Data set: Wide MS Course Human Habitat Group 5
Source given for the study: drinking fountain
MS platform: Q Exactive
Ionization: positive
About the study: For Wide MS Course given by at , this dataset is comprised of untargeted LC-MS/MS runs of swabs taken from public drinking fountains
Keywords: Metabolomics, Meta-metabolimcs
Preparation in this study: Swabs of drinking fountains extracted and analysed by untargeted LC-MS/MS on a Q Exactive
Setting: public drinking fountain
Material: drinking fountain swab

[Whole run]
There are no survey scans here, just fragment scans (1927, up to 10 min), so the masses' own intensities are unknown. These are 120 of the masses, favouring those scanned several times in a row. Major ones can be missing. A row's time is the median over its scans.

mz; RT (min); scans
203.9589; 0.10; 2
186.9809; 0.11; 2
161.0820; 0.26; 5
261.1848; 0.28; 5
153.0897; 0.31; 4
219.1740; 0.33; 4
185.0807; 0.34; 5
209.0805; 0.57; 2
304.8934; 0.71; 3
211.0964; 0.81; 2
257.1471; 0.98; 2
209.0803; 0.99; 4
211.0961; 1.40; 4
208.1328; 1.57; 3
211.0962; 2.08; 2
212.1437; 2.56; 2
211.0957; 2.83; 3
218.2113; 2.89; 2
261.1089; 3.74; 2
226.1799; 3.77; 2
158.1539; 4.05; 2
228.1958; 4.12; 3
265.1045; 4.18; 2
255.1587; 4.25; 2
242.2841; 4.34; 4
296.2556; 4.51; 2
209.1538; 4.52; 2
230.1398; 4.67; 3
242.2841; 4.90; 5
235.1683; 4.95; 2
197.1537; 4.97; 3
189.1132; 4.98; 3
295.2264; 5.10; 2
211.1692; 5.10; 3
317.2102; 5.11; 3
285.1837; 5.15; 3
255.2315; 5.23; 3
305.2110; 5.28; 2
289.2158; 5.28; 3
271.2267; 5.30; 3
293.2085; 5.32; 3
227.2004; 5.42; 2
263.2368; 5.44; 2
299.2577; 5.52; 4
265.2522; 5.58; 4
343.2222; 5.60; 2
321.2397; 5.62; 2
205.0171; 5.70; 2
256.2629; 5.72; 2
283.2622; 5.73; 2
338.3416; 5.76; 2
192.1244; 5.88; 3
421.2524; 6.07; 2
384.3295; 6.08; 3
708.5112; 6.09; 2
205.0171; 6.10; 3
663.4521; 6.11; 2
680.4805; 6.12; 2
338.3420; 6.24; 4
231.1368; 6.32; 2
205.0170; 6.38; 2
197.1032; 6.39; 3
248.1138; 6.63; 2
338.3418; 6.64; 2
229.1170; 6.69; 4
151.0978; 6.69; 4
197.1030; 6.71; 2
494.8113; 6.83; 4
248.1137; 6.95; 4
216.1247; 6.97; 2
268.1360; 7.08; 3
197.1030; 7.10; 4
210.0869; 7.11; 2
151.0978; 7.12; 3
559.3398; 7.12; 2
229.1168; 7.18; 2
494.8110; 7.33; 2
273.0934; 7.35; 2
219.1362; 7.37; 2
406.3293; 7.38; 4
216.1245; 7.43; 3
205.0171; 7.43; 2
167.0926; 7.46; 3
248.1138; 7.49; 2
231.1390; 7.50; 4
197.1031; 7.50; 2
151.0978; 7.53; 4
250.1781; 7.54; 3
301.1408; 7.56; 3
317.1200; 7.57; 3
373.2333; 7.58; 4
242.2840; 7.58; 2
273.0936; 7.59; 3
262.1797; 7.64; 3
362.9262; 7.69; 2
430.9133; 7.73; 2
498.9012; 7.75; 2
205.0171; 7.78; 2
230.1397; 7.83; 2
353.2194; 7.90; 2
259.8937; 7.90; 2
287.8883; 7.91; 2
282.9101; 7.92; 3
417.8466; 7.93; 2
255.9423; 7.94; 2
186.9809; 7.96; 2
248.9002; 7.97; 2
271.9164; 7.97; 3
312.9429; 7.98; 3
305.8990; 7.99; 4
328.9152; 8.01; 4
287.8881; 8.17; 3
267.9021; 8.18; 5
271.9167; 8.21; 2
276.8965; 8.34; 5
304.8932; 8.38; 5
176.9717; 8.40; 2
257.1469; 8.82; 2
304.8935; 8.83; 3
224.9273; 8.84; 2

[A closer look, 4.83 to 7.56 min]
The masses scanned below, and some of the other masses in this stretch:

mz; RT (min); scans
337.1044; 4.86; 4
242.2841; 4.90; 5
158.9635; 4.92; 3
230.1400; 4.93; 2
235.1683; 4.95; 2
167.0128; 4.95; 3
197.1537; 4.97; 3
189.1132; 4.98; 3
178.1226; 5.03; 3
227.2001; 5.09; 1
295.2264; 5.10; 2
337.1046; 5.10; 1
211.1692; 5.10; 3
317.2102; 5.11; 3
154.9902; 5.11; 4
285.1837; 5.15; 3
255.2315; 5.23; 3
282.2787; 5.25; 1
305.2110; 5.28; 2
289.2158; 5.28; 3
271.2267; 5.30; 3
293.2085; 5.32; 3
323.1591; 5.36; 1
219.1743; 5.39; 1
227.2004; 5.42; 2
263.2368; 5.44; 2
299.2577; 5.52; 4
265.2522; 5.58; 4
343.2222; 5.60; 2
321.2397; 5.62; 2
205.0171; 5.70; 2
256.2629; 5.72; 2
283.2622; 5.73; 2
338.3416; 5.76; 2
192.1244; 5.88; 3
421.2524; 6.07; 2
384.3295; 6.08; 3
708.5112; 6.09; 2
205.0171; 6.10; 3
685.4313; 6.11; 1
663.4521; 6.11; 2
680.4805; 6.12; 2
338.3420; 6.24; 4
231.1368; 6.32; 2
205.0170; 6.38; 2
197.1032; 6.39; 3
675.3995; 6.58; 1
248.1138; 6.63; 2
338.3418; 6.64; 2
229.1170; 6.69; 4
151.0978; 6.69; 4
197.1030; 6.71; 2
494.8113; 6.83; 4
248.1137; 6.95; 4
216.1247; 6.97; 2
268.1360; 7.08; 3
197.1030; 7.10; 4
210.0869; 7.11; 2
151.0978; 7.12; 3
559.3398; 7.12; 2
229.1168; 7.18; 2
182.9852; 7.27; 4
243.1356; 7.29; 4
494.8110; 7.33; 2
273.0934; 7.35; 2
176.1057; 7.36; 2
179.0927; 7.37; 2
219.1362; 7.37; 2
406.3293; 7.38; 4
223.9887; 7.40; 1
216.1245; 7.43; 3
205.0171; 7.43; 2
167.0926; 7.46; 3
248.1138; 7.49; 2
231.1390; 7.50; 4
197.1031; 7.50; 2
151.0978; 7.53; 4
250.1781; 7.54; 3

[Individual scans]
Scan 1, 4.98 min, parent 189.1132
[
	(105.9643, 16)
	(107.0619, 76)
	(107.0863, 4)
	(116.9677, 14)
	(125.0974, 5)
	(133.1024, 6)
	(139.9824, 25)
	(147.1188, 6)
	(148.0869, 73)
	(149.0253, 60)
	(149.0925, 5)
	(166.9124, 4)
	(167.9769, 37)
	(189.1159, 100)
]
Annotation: Low-mass fragments fit 148.0869 C8H10N3+.

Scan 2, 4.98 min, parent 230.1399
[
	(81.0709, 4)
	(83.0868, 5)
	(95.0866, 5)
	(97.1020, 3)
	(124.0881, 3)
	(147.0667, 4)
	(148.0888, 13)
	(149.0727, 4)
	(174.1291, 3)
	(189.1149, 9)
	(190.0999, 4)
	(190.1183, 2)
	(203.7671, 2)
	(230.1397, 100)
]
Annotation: Ion formula probably C12H16N5+. A better scan would help confirm this.

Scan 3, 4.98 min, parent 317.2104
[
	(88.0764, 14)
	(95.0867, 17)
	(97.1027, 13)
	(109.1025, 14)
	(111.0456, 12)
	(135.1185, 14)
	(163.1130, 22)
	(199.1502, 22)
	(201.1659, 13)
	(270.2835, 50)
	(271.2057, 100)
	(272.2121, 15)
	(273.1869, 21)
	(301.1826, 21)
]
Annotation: Mass differences fit CH2O2 to 271.2057. Low-mass fragments fit 163.1130 C11H15O+, 88.0764 C4H10NO+.

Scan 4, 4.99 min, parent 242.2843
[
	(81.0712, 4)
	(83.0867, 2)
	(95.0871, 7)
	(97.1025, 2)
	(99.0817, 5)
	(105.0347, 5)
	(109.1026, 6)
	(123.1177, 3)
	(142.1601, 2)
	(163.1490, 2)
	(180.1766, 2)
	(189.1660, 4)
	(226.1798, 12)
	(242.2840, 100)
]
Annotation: Ion formula probably C16H36N+.

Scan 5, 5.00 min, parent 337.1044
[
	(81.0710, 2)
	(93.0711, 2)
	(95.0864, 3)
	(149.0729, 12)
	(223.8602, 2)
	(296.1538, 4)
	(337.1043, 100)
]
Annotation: Ion formula C18H18NaO5+; adduct and structure open. This ion alone may not settle the call.

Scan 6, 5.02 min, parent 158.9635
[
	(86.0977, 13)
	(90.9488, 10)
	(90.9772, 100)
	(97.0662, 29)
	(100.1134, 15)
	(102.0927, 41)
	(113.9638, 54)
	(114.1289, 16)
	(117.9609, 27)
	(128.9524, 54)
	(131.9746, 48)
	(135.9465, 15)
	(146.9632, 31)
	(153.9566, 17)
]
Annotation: Reads as salt cluster ion. (p = 0.65)

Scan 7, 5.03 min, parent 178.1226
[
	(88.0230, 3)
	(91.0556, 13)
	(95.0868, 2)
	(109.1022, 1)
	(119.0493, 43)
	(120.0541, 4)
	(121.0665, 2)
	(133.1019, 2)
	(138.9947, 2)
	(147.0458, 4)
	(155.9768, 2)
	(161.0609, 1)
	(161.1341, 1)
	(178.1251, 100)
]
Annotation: Mass differences fit C3H9N to 119.0493. Tentative formulas, best first: C11H16NO+ 0.28.

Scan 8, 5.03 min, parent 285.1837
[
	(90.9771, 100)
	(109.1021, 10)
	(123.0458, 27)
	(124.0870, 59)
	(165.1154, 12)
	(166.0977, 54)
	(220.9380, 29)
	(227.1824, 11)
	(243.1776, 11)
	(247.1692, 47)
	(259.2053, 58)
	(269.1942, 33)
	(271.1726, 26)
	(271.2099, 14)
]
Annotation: Low-mass fragments fit 124.0870 C6H10N3+, 109.1021 C8H13+.

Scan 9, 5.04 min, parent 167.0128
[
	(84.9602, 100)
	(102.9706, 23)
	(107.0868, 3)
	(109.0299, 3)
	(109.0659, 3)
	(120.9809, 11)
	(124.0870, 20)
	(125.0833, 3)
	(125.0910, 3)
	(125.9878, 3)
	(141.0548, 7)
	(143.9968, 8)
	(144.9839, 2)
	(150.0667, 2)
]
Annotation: Likely calcium adduct ion: CaC5H7N2O2+. (p = 0.89)

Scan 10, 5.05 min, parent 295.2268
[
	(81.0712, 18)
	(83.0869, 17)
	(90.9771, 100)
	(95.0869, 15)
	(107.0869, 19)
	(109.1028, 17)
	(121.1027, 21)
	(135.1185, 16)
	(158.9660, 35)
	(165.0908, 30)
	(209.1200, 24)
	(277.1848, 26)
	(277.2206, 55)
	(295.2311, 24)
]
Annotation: Ion formula probably C18H31O3+.

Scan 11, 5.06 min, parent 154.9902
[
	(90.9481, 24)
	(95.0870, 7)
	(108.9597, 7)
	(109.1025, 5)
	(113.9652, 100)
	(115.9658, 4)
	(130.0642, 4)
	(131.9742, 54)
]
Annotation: Likely iron adduct ion: FeC4H7N2O+. (p = 0.92)

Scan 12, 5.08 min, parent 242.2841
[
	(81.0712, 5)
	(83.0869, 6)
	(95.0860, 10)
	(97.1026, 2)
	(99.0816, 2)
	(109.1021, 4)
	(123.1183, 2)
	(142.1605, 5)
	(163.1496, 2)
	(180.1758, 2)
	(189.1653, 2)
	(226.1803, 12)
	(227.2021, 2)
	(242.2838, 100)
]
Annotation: Ion formula probably C16H36N+.

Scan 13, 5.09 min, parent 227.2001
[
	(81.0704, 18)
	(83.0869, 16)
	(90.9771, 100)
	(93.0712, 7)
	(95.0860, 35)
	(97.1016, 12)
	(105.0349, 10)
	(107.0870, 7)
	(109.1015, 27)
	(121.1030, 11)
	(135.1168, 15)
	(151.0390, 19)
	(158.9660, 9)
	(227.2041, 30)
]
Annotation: Ion formula C14H27O2+; adduct and structure open. A better scan would help confirm this.

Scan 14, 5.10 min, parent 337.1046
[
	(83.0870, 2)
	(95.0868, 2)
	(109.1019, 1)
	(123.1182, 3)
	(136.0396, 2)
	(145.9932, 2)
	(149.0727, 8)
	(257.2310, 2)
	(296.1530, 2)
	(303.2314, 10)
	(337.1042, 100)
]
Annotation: Ion formula probably C18H18NaO5+. A better scan would help confirm this.

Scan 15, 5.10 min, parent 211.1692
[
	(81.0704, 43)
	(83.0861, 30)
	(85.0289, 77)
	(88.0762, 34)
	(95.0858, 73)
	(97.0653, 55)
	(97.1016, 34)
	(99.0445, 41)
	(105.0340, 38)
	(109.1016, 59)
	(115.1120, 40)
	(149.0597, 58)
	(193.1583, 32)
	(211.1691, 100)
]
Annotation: Likely formula C13H22O2 ([M+H]+, ion C13H23O2+). (p = 0.82).
Peak formulas, by exact mass: 81.0704 C6H9+ loss of C7H14O2 | 83.0861 C6H11+ loss of C7H12O2 | 85.0289 C4H5O2+ loss of C9H18 | 95.0858 C7H11+ loss of C6H12O2 | 97.0653 C6H9O+ loss of C7H14O | 97.1016 C7H13+ loss of C6H10O2 | 99.0445 C5H7O2+ loss of C8H16 | 109.1016 C8H13+ loss of C5H10O2 | 115.1120 C7H15O+ loss of C6H8O | 193.1583 C13H21O+ loss of H2O | 211.1691 precursor

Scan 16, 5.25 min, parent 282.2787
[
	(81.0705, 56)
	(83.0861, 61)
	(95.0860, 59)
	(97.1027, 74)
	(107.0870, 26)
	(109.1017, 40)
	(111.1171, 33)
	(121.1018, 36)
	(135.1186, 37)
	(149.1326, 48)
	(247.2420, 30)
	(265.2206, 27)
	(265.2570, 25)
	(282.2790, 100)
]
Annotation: Ion formula C18H36NO+; adduct and structure open. (p = 1.00).
Peak formulas, by exact mass: 81.0705 C6H9+ | 83.0861 C6H11+ loss of C12H25NO | 95.0860 C7H11+ loss of C11H25NO | 109.1017 C8H13+ loss of C10H23NO | 111.1171 C8H15+ loss of C10H21NO | 121.1018 C9H13+ | 149.1326 C11H17+ | 247.2420 C18H31+ loss of H2O + NH3 | 282.2790 precursor

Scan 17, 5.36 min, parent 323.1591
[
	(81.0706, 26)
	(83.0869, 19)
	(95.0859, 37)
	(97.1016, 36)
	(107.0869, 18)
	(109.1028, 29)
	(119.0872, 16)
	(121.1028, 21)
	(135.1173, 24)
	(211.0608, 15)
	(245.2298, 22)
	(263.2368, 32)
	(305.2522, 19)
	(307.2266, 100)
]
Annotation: Low-mass fragments fit 135.1173 C10H15+, 97.1016 C7H13+, 95.0859 C7H11+, 81.0706 C6H9+.

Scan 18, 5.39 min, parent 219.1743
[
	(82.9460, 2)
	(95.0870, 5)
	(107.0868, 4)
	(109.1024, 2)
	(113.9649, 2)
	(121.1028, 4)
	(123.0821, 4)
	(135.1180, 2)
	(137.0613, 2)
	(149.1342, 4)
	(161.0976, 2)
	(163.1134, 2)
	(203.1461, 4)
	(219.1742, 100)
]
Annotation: Ion formula C15H23O+; adduct and structure open.

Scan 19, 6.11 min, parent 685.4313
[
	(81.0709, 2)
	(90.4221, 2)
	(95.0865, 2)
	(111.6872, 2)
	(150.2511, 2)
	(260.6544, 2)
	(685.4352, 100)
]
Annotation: Ion formula probably C42H63NaO4P+. This ion alone may not settle the call.

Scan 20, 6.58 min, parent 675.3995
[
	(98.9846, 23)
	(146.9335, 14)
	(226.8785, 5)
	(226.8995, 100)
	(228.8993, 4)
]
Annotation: Tentative formulas, best first: C33H65KO9P+ 0.09.

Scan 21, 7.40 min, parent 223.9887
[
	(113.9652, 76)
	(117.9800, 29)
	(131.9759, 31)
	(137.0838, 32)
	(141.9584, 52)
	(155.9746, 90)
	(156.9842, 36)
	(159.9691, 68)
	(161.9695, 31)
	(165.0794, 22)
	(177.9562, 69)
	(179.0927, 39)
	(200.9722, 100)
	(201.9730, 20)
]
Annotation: Reads as inorganic or metal-containing ion. (p = 0.80)

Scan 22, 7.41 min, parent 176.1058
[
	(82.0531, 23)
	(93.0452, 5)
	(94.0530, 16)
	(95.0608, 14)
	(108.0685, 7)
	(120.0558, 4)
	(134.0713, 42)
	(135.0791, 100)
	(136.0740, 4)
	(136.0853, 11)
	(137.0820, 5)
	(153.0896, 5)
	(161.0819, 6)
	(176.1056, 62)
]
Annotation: Low-mass fragments fit 134.0713 C7H8N3+.

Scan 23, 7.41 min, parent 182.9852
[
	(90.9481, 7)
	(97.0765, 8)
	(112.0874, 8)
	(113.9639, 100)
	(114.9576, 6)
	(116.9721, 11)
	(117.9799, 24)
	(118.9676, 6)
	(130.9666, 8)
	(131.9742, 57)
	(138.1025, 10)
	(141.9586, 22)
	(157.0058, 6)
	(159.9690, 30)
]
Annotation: Reads as inorganic or metal-containing ion. (p = 0.80)

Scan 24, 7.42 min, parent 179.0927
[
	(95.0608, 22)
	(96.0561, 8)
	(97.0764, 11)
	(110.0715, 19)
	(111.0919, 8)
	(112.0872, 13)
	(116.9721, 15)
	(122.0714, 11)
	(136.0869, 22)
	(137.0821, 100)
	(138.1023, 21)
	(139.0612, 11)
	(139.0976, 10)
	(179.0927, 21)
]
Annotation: Likely formula C8H10N4O ([M+H]+, ion C8H11N4O+). (p = 0.83).
Peak formulas, by exact mass: 95.0608 C5H7N2+ loss of C3H4N2O | 96.0561 C4H6N3+ loss of C4H5NO | 97.0764 C5H9N2+ loss of C3H2N2O | 110.0715 C5H8N3+ loss of C3H3NO | 111.0919 C6H11N2+ loss of C2N2O | 112.0872 C5H10N3+ loss of C3HNO | 122.0714 C6H8N3+ loss of C2H3NO | 136.0869 C7H10N3+ loss of HNCO | 137.0821 C6H9N4+ loss of C2H2O | 139.0612 C5H7N4O+ loss of C3H4 | 179.0927 precursor

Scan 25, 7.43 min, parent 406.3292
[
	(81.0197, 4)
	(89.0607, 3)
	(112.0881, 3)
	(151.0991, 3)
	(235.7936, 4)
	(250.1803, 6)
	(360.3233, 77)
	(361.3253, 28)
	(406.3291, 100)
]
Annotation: Ion formula probably C23H45NNaO3+. A better scan would help confirm this. (p = 0.77).
Peak formulas, by exact mass: 360.3233 C22H43NNaO+ loss of CH2O2 | 406.3291 precursor

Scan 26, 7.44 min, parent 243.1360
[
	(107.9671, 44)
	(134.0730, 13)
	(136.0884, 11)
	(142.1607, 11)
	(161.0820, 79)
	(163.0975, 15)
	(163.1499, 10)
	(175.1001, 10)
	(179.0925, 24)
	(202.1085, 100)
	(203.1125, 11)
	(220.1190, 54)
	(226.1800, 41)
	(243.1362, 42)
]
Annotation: Ion formula C12H15N6+; adduct and structure open. This ion alone may not settle the call.

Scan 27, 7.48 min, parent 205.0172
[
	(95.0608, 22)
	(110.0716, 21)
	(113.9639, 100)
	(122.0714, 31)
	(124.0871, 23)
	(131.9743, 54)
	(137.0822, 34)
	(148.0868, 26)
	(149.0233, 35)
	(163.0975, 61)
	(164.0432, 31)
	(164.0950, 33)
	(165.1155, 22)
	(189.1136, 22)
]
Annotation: Not annotated.

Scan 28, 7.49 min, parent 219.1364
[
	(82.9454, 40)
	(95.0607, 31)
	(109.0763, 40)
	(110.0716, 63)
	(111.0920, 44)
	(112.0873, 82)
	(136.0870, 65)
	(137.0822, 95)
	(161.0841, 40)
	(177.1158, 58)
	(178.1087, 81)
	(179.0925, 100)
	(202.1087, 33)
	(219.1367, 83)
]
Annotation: The ion at 110.0716 would be the monomer if this is a proton-bound dimer. Low-mass fragments fit 136.0870 C7H10N3+, 112.0873 C5H10N3+, 111.0920 C6H11N2+, 110.0716 C5H8N3+.

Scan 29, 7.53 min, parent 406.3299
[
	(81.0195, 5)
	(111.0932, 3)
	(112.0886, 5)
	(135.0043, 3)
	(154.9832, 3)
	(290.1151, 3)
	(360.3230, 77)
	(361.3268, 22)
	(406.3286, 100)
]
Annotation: Ion formula probably C23H45NNaO3+. A better scan would help confirm this.

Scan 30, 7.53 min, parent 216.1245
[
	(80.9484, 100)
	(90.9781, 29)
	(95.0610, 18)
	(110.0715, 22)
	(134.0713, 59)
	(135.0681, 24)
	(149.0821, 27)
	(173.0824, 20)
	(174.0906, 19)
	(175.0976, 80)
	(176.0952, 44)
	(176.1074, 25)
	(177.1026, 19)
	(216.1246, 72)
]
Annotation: Ion formula probably C11H14N5+. This spectrum alone may not be enough to confirm it.

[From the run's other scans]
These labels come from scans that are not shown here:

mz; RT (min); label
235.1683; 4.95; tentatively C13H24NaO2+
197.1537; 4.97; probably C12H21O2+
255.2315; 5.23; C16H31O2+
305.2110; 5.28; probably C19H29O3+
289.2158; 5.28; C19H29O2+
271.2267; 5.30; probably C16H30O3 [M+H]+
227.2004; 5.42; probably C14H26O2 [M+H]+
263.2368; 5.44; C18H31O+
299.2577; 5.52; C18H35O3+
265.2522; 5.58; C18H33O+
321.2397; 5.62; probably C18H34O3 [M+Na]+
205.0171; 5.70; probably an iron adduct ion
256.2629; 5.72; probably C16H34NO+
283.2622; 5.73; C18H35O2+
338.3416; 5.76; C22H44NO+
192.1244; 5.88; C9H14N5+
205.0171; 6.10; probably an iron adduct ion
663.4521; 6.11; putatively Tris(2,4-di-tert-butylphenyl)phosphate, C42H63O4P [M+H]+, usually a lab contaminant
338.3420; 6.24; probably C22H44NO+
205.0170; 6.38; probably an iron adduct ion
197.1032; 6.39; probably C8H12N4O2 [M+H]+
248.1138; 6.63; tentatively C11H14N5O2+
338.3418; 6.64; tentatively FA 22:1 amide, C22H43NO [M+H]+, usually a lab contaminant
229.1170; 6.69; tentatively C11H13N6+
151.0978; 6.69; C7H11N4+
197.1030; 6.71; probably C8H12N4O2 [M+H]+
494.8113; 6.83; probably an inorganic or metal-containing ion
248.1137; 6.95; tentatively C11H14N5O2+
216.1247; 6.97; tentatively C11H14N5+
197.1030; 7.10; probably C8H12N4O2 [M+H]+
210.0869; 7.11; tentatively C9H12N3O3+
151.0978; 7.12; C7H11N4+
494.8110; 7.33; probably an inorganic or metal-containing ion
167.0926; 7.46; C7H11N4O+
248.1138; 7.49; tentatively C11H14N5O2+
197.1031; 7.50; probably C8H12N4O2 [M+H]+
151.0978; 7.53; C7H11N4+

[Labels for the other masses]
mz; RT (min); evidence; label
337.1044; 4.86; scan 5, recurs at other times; probably C18H18NaO5+ (perhaps background, or a peak's tail)
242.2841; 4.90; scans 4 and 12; tentatively C16H36N+
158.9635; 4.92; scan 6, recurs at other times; probably a salt cluster ion (perhaps background, or a peak's tail)
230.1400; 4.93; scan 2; tentatively C12H16N5+
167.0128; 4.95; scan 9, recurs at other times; probably a calcium adduct ion (perhaps background, or a peak's tail)
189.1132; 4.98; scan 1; unassigned
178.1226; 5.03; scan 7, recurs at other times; unassigned (perhaps background, or a peak's tail)
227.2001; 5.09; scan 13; probably C14H27O2+
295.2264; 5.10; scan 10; tentatively C18H31O3+
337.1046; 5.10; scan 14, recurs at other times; tentatively C18H18NaO5+ (perhaps background, or a peak's tail)
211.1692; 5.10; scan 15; probably C13H22O2 [M+H]+
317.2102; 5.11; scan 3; unassigned
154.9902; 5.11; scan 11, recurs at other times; probably an iron adduct ion (perhaps background, or a peak's tail)
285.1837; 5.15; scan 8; unassigned
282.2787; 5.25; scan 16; C18H36NO+
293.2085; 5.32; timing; probably [M+Na]+ of the molecule that gives 271.2267 (C16H30O3)
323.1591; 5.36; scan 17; unassigned
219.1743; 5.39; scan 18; probably C15H23O+
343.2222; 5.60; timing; probably [M+2Na-H]+ of the molecule that gives 321.2397 (C18H34O3)
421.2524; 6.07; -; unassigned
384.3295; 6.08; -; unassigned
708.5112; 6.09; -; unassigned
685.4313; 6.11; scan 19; tentatively C42H63NaO4P+
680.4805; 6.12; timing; probably [M+NH4]+ of the molecule that gives 663.4521 (putatively Tris(2,4-di-tert-butylphenyl)phosphate), usually a lab contaminant
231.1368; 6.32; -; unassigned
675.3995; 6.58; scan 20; unassigned
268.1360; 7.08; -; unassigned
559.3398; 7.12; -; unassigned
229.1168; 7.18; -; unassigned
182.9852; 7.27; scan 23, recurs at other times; probably an inorganic or metal-containing ion (perhaps background, or a peak's tail)
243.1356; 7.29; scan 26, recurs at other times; probably C12H15N6+ (perhaps background, or a peak's tail)
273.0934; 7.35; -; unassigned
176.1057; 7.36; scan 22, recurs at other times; unassigned (perhaps background, or a peak's tail)
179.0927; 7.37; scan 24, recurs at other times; probably C8H10N4O [M+H]+ (perhaps background, or a peak's tail)
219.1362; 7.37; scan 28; unassigned
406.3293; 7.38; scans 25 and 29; tentatively C23H45NNaO3+
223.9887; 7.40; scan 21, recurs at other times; probably an inorganic or metal-containing ion (perhaps background, or a peak's tail)
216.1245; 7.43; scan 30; tentatively C11H14N5+
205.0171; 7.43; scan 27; unassigned
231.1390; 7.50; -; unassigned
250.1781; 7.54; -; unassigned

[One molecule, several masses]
- At 5.30 min, 2 masses probably come from one molecule, C16H30O3: 271.2267 [M+H]+ and 293.2085 [M+Na]+.
- At 5.62 min, 2 masses probably come from one molecule, C18H34O3: 321.2397 [M+Na]+ and 343.2222 [M+2Na-H]+.
- At 6.11 min, 2 masses probably come from one molecule, putatively Tris(2,4-di-tert-butylphenyl)phosphate (C42H63O4P), usually a lab contaminant: 663.4521 [M+H]+ and 680.4805 [M+NH4]+.